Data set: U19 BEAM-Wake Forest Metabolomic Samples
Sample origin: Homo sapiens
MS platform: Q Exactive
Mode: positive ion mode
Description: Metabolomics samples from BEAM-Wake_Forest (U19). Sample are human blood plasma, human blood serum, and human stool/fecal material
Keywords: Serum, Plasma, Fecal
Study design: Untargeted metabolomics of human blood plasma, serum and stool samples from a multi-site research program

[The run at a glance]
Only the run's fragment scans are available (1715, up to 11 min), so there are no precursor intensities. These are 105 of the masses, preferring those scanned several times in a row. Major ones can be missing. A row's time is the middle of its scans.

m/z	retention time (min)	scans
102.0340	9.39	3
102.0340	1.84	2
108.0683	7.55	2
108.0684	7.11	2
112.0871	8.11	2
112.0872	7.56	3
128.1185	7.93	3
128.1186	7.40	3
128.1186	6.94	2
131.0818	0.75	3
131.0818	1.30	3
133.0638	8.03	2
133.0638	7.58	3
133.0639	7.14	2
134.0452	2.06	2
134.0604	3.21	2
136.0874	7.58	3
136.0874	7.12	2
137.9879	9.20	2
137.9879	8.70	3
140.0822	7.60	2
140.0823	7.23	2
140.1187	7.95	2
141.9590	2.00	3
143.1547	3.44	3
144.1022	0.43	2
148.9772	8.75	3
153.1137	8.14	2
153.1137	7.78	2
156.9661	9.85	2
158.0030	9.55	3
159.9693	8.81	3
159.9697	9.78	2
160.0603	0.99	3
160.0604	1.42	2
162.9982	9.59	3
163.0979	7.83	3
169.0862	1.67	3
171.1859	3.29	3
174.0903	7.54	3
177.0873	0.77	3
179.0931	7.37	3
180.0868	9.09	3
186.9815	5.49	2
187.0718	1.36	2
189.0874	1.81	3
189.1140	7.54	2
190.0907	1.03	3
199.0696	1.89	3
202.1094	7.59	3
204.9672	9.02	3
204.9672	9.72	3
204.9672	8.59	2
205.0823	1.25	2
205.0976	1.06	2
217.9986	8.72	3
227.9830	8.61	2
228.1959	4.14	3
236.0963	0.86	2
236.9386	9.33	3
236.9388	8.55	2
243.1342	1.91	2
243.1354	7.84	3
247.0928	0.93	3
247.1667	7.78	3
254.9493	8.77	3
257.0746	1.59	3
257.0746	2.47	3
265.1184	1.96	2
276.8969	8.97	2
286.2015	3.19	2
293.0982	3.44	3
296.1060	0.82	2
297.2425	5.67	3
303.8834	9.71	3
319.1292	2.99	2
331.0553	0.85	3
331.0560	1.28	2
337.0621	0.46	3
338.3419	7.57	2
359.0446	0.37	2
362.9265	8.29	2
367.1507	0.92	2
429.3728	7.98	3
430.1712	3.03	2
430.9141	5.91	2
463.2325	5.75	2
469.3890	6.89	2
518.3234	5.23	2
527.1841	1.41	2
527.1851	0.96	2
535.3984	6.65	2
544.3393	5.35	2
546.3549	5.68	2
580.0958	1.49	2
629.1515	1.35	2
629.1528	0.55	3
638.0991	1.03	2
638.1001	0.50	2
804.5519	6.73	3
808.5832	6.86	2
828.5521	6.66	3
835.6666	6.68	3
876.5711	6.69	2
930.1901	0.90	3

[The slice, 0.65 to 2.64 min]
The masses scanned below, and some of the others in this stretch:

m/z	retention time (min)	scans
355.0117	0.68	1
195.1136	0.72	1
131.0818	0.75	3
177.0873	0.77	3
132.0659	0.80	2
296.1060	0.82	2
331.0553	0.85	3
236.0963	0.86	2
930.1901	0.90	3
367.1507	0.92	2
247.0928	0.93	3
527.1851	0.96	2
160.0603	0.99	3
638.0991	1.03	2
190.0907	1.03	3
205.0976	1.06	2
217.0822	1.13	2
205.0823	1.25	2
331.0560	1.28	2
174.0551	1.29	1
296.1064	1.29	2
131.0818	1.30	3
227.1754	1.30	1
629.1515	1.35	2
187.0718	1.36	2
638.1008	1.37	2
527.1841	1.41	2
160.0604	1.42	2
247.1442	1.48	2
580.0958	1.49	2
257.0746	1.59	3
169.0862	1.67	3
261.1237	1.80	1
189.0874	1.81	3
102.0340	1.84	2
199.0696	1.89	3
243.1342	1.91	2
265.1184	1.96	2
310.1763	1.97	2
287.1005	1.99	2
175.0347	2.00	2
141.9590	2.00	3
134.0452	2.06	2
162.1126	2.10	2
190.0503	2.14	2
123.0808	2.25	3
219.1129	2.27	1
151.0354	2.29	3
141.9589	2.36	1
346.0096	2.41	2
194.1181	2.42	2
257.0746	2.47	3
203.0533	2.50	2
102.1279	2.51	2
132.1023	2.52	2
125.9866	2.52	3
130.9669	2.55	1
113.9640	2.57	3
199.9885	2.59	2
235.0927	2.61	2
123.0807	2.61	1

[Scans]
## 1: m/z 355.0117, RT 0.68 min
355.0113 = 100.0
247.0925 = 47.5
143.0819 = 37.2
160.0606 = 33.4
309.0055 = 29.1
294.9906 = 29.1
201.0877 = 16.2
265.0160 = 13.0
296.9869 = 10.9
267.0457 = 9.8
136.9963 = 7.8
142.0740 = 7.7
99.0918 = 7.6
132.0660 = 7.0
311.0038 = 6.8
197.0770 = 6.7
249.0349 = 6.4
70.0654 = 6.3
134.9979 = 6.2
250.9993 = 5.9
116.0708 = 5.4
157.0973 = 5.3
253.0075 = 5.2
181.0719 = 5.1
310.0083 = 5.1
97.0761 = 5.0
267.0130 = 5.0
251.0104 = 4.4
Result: Neutral losses: CH2O2 to 309.0055, C2H4O2 to 294.9906. By mass alone: 143.0819 C6H11N2O2+, 132.0660 C5H10NO3+, 116.0708 C5H10NO2+, 99.0918 C5H11N2+, 97.0761 C5H9N2+, 70.0654 C4H8N+. No confident formula. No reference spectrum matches.

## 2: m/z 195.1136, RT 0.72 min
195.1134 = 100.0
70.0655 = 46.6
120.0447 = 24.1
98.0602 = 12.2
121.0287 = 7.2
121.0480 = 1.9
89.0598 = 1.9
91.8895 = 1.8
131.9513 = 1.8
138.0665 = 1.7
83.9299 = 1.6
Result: The ion is C10H15N2O2+. Estimated probability 0.94.
Possible structures for C10H14N2O2 [M+H]+ (probability):
- O=C1C2CCCN2C(=O)C2CCCN12, p=0.18
- 4-amino-N-(3-hydroxypropyl)benzamide, Nc1ccc(C(=O)NCCCO)cc1, p=0.07
- 3-aminopropyl 4-aminobenzoate, NCCCOC(=O)c1ccc(N)cc1, p=0.04
- something else, p=0.71
Fragment ions:
- m/z 70.0655 C4H8N+
- m/z 98.0602 C5H8NO+
- m/z 120.0447 C7H6NO+
- m/z 121.0287 C7H5O2+
- m/z 195.1134 C10H15N2O2+ (precursor)

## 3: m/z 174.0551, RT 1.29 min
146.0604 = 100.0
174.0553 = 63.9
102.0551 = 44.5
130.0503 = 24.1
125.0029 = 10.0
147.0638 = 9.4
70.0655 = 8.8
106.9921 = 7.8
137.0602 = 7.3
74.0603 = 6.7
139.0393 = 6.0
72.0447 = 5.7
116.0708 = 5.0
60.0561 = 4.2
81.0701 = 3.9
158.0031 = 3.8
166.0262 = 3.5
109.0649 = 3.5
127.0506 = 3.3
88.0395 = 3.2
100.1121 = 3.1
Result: Ion C10H8NO2+, likely [M+H]+ of C10H7NO2; structure open. Estimated probability 0.94.
Possible structures for C10H7NO2 [M+H]+ (probability):
- 2-quinolinecarboxylic acid, O=C(O)c1ccc2ccccc2n1, p=0.31
- something else, p=0.69
Fragment ions:
- m/z 146.0604 C9H8NO+
- m/z 174.0553 C10H8NO2+ (precursor)

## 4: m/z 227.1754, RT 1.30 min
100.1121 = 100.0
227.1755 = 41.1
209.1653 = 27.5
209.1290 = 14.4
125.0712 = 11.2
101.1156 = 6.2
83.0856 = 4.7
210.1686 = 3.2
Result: The ion is C12H23N2O2+. Estimated probability 1.00.
Fragment ions:
- m/z 83.0856 C6H11+
- m/z 100.1121 C6H14N+
- m/z 125.0712 C6H9N2O+
- m/z 209.1653 C12H21N2O+
- m/z 227.1755 C12H23N2O2+ (precursor)

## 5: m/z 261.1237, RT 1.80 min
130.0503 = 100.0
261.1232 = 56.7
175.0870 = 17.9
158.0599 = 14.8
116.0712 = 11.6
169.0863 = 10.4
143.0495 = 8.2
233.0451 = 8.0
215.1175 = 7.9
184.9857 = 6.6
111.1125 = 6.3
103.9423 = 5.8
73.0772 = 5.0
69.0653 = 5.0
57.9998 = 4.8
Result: Ion C14H17N2O3+, likely [M+H]+ of C14H16N2O3; structure open. Estimated probability 0.91.
Fragment ions:
- m/z 116.0712 C5H10NO2+
- m/z 130.0503 C5H8NO3+
- m/z 143.0495 C10H7O+
- m/z 158.0599 C10H8NO+
- m/z 169.0863 C9H13O3+
- m/z 175.0870 C10H11N2O+
- m/z 215.1175 C13H15N2O+
- m/z 261.1232 C14H17N2O3+ (precursor)

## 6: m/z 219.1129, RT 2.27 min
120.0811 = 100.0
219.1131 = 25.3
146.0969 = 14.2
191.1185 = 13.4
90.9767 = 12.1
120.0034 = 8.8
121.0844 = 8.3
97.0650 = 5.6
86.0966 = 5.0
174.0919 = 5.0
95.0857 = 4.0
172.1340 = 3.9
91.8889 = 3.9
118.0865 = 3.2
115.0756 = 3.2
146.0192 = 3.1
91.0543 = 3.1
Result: The ion is C12H15N2O2+. Estimated probability 1.00. Class: Carboxylic acids and derivatives.
Possible structures for C12H14N2O2 [M+H]+ (probability):
- Cyclo(L-Phe-Ala), CC1NC(=O)C(Cc2ccccc2)NC1=O, p=0.46
- something else, p=0.54
Fragment ions:
- m/z 97.0650 C6H9O+
- m/z 120.0811 C8H10N+
- m/z 146.0969 C10H12N+
- m/z 174.0919 C11H12NO+
- m/z 191.1185 C11H15N2O+
- m/z 219.1131 C12H15N2O2+ (precursor)

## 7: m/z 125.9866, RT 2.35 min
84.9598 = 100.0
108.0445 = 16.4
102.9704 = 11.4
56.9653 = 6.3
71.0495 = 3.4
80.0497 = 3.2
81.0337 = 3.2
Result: Likely calcium adduct ion: CaC3H4NO2+. Estimated probability 0.65.

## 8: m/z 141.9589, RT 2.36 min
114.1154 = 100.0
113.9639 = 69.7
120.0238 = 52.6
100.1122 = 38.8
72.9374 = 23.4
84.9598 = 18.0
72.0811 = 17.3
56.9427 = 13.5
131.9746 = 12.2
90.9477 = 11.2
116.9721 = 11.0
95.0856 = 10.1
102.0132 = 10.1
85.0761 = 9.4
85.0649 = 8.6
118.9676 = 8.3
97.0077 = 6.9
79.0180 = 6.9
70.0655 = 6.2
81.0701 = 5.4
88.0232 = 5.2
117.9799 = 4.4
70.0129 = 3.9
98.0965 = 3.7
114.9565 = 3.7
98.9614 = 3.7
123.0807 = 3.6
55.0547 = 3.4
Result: Likely iron adduct ion: FeC3H4NO2+. Estimated probability 0.97.

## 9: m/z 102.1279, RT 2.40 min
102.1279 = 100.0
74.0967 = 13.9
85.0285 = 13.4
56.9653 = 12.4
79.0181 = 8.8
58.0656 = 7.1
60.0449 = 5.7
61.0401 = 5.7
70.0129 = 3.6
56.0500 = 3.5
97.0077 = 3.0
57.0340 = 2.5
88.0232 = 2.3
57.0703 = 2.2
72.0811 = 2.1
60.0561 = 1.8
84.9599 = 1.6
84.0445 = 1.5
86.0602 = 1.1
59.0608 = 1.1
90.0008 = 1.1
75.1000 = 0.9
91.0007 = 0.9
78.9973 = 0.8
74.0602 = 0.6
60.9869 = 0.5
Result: Ion C6H16N+, likely [M+H]+ of C6H15N; structure open.

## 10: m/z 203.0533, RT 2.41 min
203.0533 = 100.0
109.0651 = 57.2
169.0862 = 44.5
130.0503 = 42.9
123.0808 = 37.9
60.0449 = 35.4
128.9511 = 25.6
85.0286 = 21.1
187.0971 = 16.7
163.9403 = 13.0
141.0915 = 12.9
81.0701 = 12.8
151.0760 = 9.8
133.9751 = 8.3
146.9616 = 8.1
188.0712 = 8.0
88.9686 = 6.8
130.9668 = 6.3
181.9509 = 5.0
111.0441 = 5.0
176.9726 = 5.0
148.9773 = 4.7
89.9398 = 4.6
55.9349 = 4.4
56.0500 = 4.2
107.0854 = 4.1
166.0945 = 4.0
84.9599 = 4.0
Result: By mass alone: 130.0503 C5H8NO3+, 111.0441 C6H7O2+, 85.0286 C4H5O2+, 60.0449 C2H6NO+, 56.0500 C3H6N+. No confident formula. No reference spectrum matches.

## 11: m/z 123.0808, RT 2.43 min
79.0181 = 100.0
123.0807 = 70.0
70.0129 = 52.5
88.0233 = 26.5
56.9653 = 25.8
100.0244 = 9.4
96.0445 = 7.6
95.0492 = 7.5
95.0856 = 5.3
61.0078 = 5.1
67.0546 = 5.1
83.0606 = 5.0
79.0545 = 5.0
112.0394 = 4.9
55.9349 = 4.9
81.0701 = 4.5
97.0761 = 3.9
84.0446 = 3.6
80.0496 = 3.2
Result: Ion C8H11O+, likely [M+H]+ of C8H10O; structure open.

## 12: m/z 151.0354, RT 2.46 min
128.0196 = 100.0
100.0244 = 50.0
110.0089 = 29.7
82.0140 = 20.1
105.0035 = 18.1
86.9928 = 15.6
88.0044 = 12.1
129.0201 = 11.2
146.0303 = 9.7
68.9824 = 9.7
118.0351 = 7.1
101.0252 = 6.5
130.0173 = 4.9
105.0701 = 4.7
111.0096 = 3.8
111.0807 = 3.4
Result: Likely magnesium adduct ion: MgC5H7N2O2+. Estimated probability 0.79.

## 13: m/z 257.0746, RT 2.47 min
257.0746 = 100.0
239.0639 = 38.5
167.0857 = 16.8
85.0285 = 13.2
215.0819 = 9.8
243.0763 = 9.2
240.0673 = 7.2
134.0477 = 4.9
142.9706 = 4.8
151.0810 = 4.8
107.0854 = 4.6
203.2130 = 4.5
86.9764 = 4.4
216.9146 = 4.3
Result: Ion formula probably C14H13N2OS+. This scan alone may not settle the call.

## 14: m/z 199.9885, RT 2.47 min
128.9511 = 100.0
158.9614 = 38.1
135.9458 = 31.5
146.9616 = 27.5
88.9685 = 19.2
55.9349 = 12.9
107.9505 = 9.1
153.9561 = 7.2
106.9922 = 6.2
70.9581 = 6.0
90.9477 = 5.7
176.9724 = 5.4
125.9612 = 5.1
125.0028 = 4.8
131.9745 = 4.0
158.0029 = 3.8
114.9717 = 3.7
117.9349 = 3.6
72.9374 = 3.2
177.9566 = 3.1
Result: Reads as inorganic or metal-containing ion. Estimated probability 0.80.

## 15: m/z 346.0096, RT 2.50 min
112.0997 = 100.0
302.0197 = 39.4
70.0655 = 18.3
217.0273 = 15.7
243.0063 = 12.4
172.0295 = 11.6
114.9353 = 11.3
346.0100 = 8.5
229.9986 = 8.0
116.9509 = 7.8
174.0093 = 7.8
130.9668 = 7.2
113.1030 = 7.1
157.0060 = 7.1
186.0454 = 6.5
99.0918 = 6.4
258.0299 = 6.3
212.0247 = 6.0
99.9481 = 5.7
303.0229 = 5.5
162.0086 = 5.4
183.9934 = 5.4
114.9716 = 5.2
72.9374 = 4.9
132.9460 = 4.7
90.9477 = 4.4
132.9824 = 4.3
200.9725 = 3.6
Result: Likely iron adduct ion: FeC10H14N2O8+. This scan alone may not settle the call. Estimated probability 0.70.

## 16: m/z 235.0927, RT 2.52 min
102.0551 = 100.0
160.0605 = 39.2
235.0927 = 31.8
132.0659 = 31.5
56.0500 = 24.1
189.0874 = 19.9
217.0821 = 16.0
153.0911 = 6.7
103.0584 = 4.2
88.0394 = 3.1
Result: [M+H]+ of C8H14N2O6, probably Ethylenediaminetriacetic acid, O=C(O)CNCCN(CC(=O)O)CC(=O)O. Estimated probability 0.71.
Possible structures for C8H14N2O6 [M+H]+ (probability):
- Ethylenediaminetriacetic acid, O=C(O)CNCCN(CC(=O)O)CC(=O)O, p=0.71
- something else, p=0.29
Fragment ions:
- m/z 56.0500 C3H6N+
- m/z 102.0551 C4H8NO2+ (piece *CCNCC(=O)O)
- m/z 132.0659 C5H10NO3+
- m/z 160.0605 C6H10NO4+ (piece *CCN(CC(=O)O)CC(=O)O)
- m/z 189.0874 C7H13N2O4+
- m/z 217.0821 C8H13N2O5+
- m/z 235.0927 C8H15N2O6+ (precursor)

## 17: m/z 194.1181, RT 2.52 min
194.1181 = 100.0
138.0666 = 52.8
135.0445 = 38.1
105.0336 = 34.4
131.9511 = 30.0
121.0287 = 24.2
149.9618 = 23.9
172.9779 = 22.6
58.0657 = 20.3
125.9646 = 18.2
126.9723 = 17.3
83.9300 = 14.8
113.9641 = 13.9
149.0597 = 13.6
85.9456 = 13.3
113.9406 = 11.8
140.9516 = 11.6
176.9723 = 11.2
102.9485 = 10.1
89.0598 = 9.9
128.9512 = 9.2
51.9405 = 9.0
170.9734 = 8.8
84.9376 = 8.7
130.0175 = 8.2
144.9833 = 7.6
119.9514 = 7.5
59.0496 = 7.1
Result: Ion formula probably C11H16NO2+. This scan alone may not settle the call.

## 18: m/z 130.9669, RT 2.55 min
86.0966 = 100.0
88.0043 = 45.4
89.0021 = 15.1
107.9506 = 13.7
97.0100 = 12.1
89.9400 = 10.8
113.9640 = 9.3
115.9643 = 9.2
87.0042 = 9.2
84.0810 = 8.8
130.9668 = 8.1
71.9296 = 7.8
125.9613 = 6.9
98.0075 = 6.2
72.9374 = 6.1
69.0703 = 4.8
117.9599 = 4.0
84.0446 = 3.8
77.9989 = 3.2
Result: No confident formula. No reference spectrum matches.

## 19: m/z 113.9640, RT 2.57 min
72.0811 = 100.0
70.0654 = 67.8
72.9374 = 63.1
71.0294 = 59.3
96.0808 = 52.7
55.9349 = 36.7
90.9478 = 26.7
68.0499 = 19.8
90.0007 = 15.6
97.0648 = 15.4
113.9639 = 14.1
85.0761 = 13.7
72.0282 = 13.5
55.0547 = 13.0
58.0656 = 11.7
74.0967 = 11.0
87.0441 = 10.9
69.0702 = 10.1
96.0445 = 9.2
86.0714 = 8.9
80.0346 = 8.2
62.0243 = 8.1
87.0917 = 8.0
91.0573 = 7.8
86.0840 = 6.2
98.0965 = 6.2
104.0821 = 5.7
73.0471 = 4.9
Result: Likely iron adduct ion: FeC2H4NO+. This scan alone may not settle the call. Estimated probability 0.95.

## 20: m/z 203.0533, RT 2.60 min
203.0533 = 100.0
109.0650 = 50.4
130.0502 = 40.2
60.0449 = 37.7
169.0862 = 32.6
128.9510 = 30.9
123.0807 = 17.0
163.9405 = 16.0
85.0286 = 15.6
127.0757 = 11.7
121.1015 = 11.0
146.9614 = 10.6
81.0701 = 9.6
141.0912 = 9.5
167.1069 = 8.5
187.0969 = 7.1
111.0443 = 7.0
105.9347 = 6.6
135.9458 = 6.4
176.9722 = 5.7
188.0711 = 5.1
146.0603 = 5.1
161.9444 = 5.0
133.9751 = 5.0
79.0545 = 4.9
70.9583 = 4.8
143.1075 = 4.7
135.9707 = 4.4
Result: By mass alone: 130.0502 C5H8NO3+, 85.0286 C4H5O2+, 79.0545 C6H7+, 60.0449 C2H6NO+. No confident formula. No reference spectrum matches.

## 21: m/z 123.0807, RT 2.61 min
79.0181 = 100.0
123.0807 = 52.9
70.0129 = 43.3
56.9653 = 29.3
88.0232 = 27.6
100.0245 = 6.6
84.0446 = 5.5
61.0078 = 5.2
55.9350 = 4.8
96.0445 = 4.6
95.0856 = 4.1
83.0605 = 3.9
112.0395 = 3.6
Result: The ion is C8H11O+. Possibly formed in the source.

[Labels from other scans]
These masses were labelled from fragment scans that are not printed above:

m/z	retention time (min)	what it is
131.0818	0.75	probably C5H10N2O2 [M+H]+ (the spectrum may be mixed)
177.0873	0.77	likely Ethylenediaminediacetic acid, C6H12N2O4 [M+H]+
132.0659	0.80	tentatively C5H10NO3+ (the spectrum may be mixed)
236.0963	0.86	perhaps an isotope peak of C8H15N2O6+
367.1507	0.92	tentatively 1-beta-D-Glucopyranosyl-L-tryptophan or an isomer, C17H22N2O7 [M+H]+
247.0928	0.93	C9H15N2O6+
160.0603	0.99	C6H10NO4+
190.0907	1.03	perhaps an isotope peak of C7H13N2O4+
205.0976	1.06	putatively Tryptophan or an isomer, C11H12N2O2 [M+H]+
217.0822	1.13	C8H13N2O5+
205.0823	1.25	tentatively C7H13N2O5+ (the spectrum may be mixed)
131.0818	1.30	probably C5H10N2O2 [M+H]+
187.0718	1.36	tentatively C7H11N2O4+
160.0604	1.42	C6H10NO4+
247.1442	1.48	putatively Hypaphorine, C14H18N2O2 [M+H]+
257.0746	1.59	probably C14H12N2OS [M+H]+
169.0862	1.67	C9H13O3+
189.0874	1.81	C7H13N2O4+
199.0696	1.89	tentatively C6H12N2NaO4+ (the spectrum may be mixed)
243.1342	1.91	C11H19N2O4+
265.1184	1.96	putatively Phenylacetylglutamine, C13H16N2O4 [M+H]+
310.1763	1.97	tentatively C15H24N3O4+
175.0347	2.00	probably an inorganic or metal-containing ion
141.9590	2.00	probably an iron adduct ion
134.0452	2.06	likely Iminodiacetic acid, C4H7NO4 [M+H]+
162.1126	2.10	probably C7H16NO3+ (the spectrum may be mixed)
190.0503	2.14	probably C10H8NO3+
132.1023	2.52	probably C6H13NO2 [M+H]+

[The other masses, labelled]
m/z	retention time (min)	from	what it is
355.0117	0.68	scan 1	no label
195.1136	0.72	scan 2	C10H15N2O2+
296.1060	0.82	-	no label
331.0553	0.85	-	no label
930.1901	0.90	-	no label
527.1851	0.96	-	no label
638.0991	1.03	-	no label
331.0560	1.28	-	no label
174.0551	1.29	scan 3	probably C10H7NO2 [M+H]+
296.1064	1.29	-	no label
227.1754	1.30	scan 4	C12H23N2O2+
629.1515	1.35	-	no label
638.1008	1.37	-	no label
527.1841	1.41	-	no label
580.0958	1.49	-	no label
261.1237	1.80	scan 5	probably C14H16N2O3 [M+H]+
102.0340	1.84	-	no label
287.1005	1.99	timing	probably [M+Na]+ of the molecule that gives 265.1184 (putatively Phenylacetylglutamine)
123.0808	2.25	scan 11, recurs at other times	probably C8H10O [M+H]+ (perhaps background, or a peak's tail)
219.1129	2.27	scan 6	C12H15N2O2+
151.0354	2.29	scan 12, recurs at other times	probably a magnesium adduct ion (perhaps background, or a peak's tail)
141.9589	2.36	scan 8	probably an iron adduct ion
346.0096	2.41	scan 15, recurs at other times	probably an iron adduct ion (perhaps background, or a peak's tail)
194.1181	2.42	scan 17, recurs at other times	tentatively C11H16NO2+ (perhaps background, or a peak's tail)
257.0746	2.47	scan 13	tentatively C14H13N2OS+
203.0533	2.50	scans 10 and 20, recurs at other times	no label (perhaps background, or a peak's tail)
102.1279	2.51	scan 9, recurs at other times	probably C6H15N [M+H]+ (perhaps background, or a peak's tail)
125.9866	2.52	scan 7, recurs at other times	probably a calcium adduct ion (perhaps background, or a peak's tail)
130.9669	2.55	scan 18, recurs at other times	no label (perhaps background, or a peak's tail)
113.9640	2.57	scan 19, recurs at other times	probably an iron adduct ion (perhaps background, or a peak's tail)
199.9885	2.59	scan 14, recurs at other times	probably an inorganic or metal-containing ion (perhaps background, or a peak's tail)
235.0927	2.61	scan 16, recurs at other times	likely Ethylenediaminetriacetic acid, C8H14N2O6 [M+H]+ (perhaps background, or a peak's tail)
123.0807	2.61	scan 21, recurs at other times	probably C8H11O+ (perhaps background, or a peak's tail)

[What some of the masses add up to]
- At 1.96 min, 2 masses probably come from one molecule, putatively Phenylacetylglutamine (C13H16N2O4): 265.1184 [M+H]+ and 287.1005 [M+Na]+.